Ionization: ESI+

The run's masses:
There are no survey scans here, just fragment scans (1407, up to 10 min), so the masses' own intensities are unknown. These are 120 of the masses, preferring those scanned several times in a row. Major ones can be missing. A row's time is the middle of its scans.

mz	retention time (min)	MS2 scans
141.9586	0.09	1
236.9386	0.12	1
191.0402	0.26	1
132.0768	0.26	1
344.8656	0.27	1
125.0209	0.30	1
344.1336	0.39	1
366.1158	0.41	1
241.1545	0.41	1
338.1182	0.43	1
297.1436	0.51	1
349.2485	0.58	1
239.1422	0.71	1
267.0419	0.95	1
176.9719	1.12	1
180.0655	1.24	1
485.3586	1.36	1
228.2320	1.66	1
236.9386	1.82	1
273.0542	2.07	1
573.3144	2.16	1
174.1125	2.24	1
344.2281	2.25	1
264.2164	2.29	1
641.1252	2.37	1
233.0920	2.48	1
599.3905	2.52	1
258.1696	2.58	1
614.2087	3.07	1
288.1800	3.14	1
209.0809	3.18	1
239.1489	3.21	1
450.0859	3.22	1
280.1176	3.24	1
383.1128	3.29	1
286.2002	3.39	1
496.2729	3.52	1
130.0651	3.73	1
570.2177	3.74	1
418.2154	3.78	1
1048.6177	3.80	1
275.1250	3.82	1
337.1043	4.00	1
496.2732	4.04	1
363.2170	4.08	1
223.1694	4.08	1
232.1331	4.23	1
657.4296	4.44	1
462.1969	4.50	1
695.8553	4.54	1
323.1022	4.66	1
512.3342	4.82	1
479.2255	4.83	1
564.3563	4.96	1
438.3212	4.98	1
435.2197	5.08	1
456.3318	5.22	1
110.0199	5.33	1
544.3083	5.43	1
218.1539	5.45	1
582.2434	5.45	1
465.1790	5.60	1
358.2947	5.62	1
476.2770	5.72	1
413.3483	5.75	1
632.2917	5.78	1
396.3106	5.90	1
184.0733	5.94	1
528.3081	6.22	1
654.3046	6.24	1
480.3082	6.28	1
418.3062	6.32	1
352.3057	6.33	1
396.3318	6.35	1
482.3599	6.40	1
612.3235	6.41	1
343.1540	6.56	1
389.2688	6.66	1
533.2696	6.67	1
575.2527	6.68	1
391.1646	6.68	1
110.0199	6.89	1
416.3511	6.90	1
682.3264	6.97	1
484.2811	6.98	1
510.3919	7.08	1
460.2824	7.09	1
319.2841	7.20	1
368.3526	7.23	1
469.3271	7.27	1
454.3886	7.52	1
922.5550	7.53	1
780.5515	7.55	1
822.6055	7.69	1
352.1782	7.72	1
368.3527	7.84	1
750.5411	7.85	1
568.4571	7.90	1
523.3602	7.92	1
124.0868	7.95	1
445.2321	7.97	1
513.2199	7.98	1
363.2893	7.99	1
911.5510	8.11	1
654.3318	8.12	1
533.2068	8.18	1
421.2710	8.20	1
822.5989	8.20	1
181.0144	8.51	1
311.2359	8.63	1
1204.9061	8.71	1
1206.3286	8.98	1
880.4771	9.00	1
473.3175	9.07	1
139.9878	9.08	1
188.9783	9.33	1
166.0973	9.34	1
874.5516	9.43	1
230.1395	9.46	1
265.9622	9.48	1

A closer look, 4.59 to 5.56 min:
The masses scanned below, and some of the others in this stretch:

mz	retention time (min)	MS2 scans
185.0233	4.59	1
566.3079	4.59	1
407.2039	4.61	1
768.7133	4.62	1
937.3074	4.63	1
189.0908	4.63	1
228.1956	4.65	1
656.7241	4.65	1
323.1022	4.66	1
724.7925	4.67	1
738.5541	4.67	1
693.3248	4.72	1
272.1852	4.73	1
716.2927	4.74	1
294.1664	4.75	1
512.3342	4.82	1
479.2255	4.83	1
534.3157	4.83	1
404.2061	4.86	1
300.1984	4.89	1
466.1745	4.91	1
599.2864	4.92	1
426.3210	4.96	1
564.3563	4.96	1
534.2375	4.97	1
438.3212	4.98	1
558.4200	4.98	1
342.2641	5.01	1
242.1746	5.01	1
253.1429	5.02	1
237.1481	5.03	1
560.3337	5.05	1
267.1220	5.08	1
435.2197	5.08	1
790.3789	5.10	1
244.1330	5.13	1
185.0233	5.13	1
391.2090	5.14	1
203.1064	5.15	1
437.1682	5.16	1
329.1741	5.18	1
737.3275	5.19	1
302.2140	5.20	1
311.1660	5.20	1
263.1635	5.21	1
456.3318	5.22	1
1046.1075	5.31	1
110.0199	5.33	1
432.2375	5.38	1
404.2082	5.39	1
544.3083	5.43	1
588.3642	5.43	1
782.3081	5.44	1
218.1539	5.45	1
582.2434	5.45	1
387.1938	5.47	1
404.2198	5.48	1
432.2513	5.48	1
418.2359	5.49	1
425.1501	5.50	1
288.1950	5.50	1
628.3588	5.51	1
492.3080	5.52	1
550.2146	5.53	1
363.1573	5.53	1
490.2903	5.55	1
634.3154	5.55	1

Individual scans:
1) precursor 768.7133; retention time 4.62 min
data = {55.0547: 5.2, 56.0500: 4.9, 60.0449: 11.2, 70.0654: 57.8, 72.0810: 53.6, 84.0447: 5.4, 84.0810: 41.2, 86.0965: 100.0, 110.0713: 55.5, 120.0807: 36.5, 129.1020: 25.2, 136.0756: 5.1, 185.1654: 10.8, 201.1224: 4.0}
Small ions: 136.0756 C8H10NO+, 120.0807 C8H10N+, 110.0713 C5H8N3+, 86.0965 C5H12N+, 84.0810 C5H10N+, 84.0447 C4H6NO+, 72.0810 C4H10N+, 70.0654 C4H8N+, 60.0449 C2H6NO+, 55.0547 C4H7+. Formula: undetermined. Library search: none.

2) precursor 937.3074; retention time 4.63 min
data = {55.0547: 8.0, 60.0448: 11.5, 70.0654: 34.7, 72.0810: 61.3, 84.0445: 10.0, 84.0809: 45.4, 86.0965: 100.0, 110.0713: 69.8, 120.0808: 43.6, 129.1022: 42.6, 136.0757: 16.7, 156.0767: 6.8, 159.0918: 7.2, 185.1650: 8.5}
Small ions: 159.0918 C10H11N2+, 156.0767 C6H10N3O2+, 136.0757 C8H10NO+, 129.1022 C6H13N2O+, 120.0808 C8H10N+, 110.0713 C5H8N3+, 86.0965 C5H12N+, 84.0809 C5H10N+, 84.0445 C4H6NO+, 72.0810 C4H10N+, 70.0654 C4H8N+, 60.0448 C2H6NO+, 55.0547 C4H7+. Formula: undetermined. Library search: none.

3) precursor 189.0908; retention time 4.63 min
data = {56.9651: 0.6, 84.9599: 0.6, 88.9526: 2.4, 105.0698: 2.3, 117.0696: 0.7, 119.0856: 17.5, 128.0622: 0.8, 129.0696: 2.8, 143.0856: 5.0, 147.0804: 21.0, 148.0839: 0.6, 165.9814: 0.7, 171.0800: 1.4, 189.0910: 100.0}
The ion is C12H13O2+.
Peaks: m/z 105.0698 C8H9+ loss of C4H4O2; m/z 119.0856 C9H11+ loss of C3H2O2; m/z 129.0696 C10H9+ loss of C2H4O2; m/z 143.0856 C11H11+ loss of CH2O2; m/z 147.0804 C10H11O+ loss of C2H2O; m/z 171.0800 C12H11O+ loss of H2O; m/z 189.0910 precursor

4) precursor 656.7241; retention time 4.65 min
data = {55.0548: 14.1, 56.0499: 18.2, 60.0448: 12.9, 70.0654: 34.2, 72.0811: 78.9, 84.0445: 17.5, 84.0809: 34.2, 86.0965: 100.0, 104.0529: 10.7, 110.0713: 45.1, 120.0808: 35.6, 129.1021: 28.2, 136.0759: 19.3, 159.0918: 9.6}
Small ions: 159.0918 C10H11N2+, 136.0759 C8H10NO+, 129.1021 C6H13N2O+, 120.0808 C8H10N+, 110.0713 C5H8N3+, 86.0965 C5H12N+, 84.0809 C5H10N+, 84.0445 C4H6NO+, 72.0811 C4H10N+, 70.0654 C4H8N+, 60.0448 C2H6NO+, 56.0499 C3H6N+, 55.0548 C4H7+. Formula: undetermined. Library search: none.

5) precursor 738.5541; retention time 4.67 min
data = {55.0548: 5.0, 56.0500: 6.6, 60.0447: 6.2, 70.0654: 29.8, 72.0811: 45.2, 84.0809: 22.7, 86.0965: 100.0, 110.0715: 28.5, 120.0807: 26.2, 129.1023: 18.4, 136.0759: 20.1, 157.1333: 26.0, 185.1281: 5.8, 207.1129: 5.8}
Small ions: 136.0759 C8H10NO+, 129.1023 C6H13N2O+, 120.0807 C8H10N+, 110.0715 C5H8N3+, 86.0965 C5H12N+, 84.0809 C5H10N+, 72.0811 C4H10N+, 70.0654 C4H8N+, 60.0447 C2H6NO+, 56.0500 C3H6N+, 55.0548 C4H7+. Formula: undetermined. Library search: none.

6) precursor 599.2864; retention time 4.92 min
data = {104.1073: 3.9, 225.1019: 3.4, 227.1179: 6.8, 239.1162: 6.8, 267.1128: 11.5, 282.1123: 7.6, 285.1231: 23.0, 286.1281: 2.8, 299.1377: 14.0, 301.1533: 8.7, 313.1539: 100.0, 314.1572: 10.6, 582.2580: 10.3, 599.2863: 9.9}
C34H39N4O6+; most likely C34H38N4O6 as [M+H]+. No structure assigned. Likely class: Tetrapyrroles and derivatives.
Peaks: m/z 227.1179 C14H15N2O+; m/z 267.1128 C16H15N2O2+; m/z 282.1123 C17H16NO3+; m/z 285.1231 C16H17N2O3+; m/z 299.1377 C17H19N2O3+; m/z 313.1539 C18H21N2O3+; m/z 582.2580 C34H36N3O6+ loss of NH3; m/z 599.2863 precursor
Candidates for C34H38N4O6 [M+H]+, with the chance of each: C=CC1=C(C)C(=Cc2[nH]c(Cc3[nH]c(C=C4NC(=O)C(C)=C4C=C)c(C)c3CCC(=O)O)c(CCC(=O)OC)c2C)NC1=O 0.06; C=CC1=C(C)C(=O)NC1=Cc1[nH]c(Cc2[nH]c(C=C3NC(=O)C(C)=C3C=C)c(C)c2CCC(=O)OC)c(CCC(=O)O)c1C 0.05; C=CC1=C(C)C(=O)NC1=CC1=NC(C(C)c2[nH]c(C=C3NC(=O)C(C)=C3C=C)c(C)c2CCC(=O)O)C(CCC(=O)O)=C1C 0.05; none of these 0.84

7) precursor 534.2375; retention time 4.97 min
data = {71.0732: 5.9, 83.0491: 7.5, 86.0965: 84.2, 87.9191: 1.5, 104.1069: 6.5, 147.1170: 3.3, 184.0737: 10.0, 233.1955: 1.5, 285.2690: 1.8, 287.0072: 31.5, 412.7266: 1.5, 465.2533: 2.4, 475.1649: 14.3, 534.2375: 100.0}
Neutral losses: C3H9N to 475.1649. Small ions: 104.1069 C5H14NO+, 86.0965 C5H12N+, 83.0491 C5H7O+. Formula: undetermined. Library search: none.

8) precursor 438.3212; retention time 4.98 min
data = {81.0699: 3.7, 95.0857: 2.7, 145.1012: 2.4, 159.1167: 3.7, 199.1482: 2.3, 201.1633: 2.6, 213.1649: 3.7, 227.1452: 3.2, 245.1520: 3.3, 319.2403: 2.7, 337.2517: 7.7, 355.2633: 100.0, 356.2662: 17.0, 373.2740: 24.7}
The ion is C25H44NO5+. Likely class: Steroids and steroid derivatives.
Peaks: m/z 337.2517 C24H33O+; m/z 355.2633 C24H35O2+; m/z 373.2740 C24H37O3+

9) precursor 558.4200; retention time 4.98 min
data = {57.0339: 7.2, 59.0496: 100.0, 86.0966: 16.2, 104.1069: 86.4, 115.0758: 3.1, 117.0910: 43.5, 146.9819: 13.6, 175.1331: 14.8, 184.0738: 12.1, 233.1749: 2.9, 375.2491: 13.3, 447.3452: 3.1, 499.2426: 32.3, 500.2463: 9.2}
The ion is C27H60NO10+. Likely class: Organooxygen compounds.
Peaks: m/z 57.0339 C3H5O+; m/z 59.0496 C3H7O+; m/z 117.0910 C6H13O2+; m/z 175.1331 C9H19O3+

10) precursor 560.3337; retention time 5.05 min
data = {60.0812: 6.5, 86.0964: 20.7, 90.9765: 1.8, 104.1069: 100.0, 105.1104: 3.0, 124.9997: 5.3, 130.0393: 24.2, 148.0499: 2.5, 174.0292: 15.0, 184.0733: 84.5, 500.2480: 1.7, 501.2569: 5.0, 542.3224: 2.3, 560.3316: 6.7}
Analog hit: LPC 20:3 | [M+H]+ | delta +13.9793 | +O -H2. That gives C28H50NO8P ([M+H]+). The link is tentative.
Peaks: m/z 104.1069 C5H14NO+; m/z 124.9997 C2H6O4P+; m/z 184.0733 C5H15NO4P+; m/z 542.3224 C28H49NO7P+ loss of H2O; m/z 560.3316 precursor

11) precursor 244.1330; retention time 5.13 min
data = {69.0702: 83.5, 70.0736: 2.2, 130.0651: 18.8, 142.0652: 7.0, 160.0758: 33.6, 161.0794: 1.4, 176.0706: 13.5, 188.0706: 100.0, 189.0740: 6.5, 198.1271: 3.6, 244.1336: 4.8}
C15H18NO2+; most likely C15H17NO2 as [M+H]+. No structure assigned. Likely class: Indoles and derivatives.
Peaks: m/z 69.0702 C5H9+; m/z 130.0651 C9H8N+; m/z 142.0652 C10H8N+; m/z 160.0758 C10H10NO+ loss of C5H8O; m/z 176.0706 C10H10NO2+ loss of C5H8; m/z 188.0706 C11H10NO2+ loss of C4H8; m/z 244.1336 precursor
Candidates for C15H17NO2 [M+H]+, with the chance of each: Monaprenylindole A, CC(C)=CCc1ccc2c(CC(=O)O)c[nH]c2c1 0.10; CC(C)=CCOC(=O)Cc1c[nH]c2ccccc12 (in silico) 0.06; none of these 0.84

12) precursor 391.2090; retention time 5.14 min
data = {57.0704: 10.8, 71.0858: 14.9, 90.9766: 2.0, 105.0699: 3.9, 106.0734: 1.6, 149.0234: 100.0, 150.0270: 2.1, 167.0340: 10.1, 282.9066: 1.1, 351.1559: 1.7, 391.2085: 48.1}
C20H32NaO6+; most likely C20H32O6 as [M+Na]+. No structure assigned. A better scan would help confirm this.
Peaks: m/z 57.0704 C4H9+; m/z 71.0858 C5H11+; m/z 149.0234 C8H5O3+; m/z 167.0340 C8H7O4+; m/z 391.2085 precursor

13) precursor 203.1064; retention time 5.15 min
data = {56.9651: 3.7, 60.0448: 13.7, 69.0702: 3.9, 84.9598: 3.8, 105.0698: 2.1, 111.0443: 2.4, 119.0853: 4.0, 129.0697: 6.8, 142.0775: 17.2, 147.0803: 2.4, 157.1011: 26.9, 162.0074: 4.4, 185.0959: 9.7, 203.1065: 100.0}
The ion is C13H15O2+.
Peaks: m/z 69.0702 C5H9+; m/z 105.0698 C8H9+ loss of C5H6O2; m/z 111.0443 C6H7O2+ loss of C7H8; m/z 119.0853 C9H11+ loss of C4H4O2; m/z 129.0697 C10H9+ loss of C3H6O2; m/z 142.0775 C11H10+•; m/z 147.0803 C10H11O+ loss of C3H4O; m/z 157.1011 C12H13+ loss of CH2O2; m/z 185.0959 C13H13O+ loss of H2O; m/z 203.1065 precursor
Candidates for C13H14O2 [M+H]+, with the chance of each: Incrustoporin, CCC1C=C(c2ccc(C)cc2)C(=O)O1 0.05; CC1=C(C)C(c2ccc(C)cc2)OC1=O (in silico) 0.05; none of these 0.90

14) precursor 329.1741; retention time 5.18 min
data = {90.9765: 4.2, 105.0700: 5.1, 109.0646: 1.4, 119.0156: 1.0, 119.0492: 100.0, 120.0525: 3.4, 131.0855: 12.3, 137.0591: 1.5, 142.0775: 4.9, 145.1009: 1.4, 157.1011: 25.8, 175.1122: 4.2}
Best ion formula, uncertain: C20H25O4+.
Peaks: m/z 105.0700 C8H9+; m/z 119.0492 C8H7O+; m/z 131.0855 C10H11+; m/z 157.1011 C12H13+; m/z 175.1122 C12H15O+

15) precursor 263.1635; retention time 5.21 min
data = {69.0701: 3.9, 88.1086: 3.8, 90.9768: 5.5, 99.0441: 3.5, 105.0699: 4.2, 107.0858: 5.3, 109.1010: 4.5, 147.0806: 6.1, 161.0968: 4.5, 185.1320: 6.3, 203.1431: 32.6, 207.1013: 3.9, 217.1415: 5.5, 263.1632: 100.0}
The ion is C16H23O3+.
Peaks: m/z 69.0701 C5H9+; m/z 99.0441 C5H7O2+; m/z 105.0699 C8H9+; m/z 107.0858 C8H11+; m/z 109.1010 C8H13+; m/z 147.0806 C10H11O+; m/z 161.0968 C11H13O+; m/z 185.1320 C14H17+ loss of C2H6O3; m/z 203.1431 C14H19O+ loss of C2H4O2; m/z 207.1013 C12H15O3+ loss of C4H8; m/z 263.1632 precursor

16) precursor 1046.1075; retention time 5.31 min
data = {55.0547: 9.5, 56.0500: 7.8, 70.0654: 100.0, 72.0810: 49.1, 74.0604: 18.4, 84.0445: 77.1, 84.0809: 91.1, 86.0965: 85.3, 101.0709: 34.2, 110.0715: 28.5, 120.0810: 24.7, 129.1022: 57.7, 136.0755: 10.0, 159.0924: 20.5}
Small ions: 136.0755 C8H10NO+, 129.1022 C6H13N2O+, 120.0810 C8H10N+, 110.0715 C5H8N3+, 101.0709 C4H9N2O+, 86.0965 C5H12N+, 84.0809 C5H10N+, 84.0445 C4H6NO+, 74.0604 C3H8NO+, 72.0810 C4H10N+, 70.0654 C4H8N+, 56.0500 C3H6N+, 55.0547 C4H7+. Formula: undetermined. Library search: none.

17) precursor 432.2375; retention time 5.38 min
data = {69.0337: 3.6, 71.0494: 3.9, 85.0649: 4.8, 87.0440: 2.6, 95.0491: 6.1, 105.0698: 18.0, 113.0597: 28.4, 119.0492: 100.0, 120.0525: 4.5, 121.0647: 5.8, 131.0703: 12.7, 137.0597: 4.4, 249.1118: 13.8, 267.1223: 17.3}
Best ion formula, uncertain: C24H34NO6+.
Peaks: m/z 85.0649 C5H9O+; m/z 95.0491 C6H7O+; m/z 105.0698 C8H9+; m/z 113.0597 C6H9O2+; m/z 119.0492 C8H7O+; m/z 121.0647 C8H9O+; m/z 131.0703 C6H11O3+; m/z 137.0597 C8H9O2+; m/z 249.1118 C14H17O4+; m/z 267.1223 C14H19O5+

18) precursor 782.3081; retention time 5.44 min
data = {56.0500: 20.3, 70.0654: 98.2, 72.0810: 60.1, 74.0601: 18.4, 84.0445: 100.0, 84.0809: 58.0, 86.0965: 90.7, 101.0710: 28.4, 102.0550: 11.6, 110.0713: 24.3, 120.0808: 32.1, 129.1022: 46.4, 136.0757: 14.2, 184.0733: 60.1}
Small ions: 136.0757 C8H10NO+, 129.1022 C6H13N2O+, 120.0808 C8H10N+, 110.0713 C5H8N3+, 102.0550 C4H8NO2+, 101.0710 C4H9N2O+, 86.0965 C5H12N+, 84.0809 C5H10N+, 84.0445 C4H6NO+, 74.0601 C3H8NO+, 72.0810 C4H10N+, 70.0654 C4H8N+, 56.0500 C3H6N+. Formula: undetermined. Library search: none.

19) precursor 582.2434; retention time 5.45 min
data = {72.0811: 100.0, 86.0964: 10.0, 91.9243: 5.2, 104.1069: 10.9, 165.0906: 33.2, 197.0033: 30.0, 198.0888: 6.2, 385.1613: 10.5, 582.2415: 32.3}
Small ions: 104.1069 C5H14NO+, 86.0964 C5H12N+, 72.0811 C4H10N+. Formula: undetermined. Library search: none.

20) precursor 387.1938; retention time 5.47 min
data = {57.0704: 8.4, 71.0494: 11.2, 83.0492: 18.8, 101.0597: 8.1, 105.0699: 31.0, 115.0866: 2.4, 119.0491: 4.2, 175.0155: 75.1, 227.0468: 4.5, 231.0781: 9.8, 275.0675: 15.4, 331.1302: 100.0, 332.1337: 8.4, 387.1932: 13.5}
Neutral losses: C4H8 to 331.1302. Small ions: 105.0699 C8H9+, 101.0597 C5H9O2+, 83.0492 C5H7O+, 71.0494 C4H7O+, 57.0704 C4H9+. Formula: undetermined. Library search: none.

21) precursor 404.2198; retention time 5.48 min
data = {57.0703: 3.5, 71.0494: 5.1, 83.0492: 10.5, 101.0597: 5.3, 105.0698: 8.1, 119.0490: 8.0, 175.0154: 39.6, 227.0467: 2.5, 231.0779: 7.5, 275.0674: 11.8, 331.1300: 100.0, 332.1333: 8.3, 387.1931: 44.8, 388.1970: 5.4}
Likely metal adduct ion.

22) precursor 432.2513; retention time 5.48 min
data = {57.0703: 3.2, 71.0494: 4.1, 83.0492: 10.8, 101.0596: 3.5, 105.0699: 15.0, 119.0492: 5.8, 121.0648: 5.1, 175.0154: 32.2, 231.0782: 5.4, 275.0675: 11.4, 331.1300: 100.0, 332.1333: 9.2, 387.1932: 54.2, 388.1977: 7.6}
Neutral losses: C2H7N to 387.1932. Small ions: 121.0648 C8H9O+, 105.0699 C8H9+, 83.0492 C5H7O+. Candidate ion formulas, none certain: C21H39NO6P+, score 0.14. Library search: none.

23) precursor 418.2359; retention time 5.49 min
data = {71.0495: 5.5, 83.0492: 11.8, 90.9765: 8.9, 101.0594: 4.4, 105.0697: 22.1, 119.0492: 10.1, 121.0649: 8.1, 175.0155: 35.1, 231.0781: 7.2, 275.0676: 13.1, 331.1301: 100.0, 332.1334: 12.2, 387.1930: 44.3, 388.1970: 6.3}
Neutral losses: CH5N to 387.1930. Small ions: 121.0649 C8H9O+, 105.0697 C8H9+, 83.0492 C5H7O+, 71.0495 C4H7O+. Candidate ion formulas, none certain: C20H37NO6P+, score 0.42. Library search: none.

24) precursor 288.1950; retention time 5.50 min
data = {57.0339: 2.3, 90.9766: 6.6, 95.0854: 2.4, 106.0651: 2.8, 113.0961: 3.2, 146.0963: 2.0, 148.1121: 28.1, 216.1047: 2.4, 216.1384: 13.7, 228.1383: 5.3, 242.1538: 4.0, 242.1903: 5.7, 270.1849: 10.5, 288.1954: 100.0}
Precursor ion composition C18H26NO2+; no structure assigned.
Peaks: m/z 57.0339 C3H5O+; m/z 95.0854 C7H11+; m/z 106.0651 C7H8N+; m/z 113.0961 C7H13O+; m/z 146.0963 C10H12N+; m/z 148.1121 C10H14N+; m/z 216.1384 C14H18NO+ loss of C4H8O; m/z 228.1383 C15H18NO+ loss of C3H8O; m/z 242.1538 C16H20NO+ loss of C2H6O; m/z 242.1903 C17H24N+ loss of CH2O2; m/z 270.1849 C18H24NO+ loss of H2O; m/z 288.1954 precursor

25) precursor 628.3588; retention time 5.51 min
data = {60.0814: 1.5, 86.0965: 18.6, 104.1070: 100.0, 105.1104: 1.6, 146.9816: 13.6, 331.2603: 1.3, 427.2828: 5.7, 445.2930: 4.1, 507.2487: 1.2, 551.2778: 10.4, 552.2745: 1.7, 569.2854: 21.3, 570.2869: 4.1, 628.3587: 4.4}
Tentatively the lipid PC 22:2;O (C30H56NO9P, [M+Na]+).
Peaks: m/z 86.0965 C5H12N+; m/z 104.1070 C5H14NO+; m/z 146.9816 C2H5NaO4P+; m/z 569.2854 C27H47NaO9P+ loss of C3H9N; m/z 628.3587 precursor

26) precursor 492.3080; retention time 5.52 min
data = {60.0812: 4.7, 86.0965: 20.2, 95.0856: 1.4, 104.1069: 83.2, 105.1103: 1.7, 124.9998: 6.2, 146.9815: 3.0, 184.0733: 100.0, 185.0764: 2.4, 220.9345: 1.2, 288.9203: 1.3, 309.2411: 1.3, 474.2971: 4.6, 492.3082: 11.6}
Tentatively the lipid LPC 16:2 (C24H46NO7P, [M+H]+).
Peaks: m/z 60.0812 C3H10N+; m/z 86.0965 C5H12N+; m/z 104.1069 C5H14NO+; m/z 124.9998 C2H6O4P+; m/z 184.0733 C5H15NO4P+; m/z 474.2971 C24H45NO6P+ loss of H2O; m/z 492.3082 precursor

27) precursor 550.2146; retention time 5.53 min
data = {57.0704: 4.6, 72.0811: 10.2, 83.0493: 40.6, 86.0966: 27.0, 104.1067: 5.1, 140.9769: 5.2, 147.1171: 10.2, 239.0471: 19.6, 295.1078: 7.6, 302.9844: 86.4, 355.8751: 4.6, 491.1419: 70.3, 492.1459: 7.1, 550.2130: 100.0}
Neutral losses: C3H9N to 491.1419. Small ions: 147.1171 C11H15+, 104.1067 C5H14NO+, 86.0966 C5H12N+, 83.0493 C5H7O+, 72.0811 C4H10N+, 57.0704 C4H9+. Formula: undetermined. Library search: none.

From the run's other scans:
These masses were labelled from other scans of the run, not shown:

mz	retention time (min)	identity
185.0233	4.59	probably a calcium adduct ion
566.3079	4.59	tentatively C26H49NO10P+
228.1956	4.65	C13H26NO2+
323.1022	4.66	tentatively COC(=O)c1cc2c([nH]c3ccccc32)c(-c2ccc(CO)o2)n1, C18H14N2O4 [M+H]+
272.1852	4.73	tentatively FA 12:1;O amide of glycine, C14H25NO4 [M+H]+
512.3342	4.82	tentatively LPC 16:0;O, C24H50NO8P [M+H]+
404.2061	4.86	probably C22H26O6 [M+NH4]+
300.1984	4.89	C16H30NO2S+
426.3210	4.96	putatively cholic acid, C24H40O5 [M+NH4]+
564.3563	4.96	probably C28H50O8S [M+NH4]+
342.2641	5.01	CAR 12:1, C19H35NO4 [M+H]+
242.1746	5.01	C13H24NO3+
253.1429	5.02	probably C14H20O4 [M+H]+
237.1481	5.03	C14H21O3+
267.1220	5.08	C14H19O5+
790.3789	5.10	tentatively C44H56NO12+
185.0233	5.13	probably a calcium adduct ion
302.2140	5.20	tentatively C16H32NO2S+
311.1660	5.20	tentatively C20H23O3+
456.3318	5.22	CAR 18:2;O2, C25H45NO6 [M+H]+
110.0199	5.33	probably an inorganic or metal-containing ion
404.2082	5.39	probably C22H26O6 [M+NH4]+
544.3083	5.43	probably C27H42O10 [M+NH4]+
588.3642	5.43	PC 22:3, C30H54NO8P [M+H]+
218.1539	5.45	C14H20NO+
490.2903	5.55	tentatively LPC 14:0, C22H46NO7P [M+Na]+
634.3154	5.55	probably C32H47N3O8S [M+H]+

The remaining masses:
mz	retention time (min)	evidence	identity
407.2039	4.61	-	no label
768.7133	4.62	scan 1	no label
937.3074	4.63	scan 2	no label
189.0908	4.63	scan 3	C12H13O2+
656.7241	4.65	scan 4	no label
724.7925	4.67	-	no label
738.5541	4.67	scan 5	no label
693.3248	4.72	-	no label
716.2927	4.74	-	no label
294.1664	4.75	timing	probably [M+Na]+ of the molecule that gives 272.1852 (tentatively FA 12:1;O amide of glycine)
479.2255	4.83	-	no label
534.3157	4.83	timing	probably [M+Na]+ of the molecule that gives 512.3342 (tentatively LPC 16:0;O)
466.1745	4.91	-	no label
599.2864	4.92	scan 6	probably C34H38N4O6 [M+H]+
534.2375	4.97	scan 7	no label
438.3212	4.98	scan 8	C25H44NO5+
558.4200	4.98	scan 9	C27H60NO10+
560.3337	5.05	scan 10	probably C28H50NO8P [M+H]+
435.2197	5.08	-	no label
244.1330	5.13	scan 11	probably C15H17NO2 [M+H]+
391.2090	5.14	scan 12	probably C20H32O6 [M+Na]+
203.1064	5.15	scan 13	C13H15O2+
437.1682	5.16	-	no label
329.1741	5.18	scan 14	tentatively C20H25O4+
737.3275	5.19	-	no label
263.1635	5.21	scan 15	C16H23O3+
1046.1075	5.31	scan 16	no label
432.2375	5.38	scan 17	tentatively C24H34NO6+
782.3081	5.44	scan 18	no label
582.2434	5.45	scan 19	no label
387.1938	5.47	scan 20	no label
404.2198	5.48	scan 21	probably a metal adduct ion
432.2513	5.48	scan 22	no label
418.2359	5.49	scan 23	no label
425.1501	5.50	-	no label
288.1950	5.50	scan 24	C18H26NO2+
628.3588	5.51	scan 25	tentatively PC 22:2;O, C30H56NO9P [M+Na]+
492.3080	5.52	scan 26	tentatively LPC 16:2, C24H46NO7P [M+H]+
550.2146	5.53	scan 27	no label
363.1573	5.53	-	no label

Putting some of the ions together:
- At 4.73 min, 2 masses probably come from one molecule, tentatively FA 12:1;O amide of glycine (C14H25NO4): 272.1852 [M+H]+ and 294.1664 [M+Na]+.
- At 4.82 min, 2 masses probably come from one molecule, tentatively LPC 16:0;O (C24H50NO8P): 512.3342 [M+H]+ and 534.3157 [M+Na]+.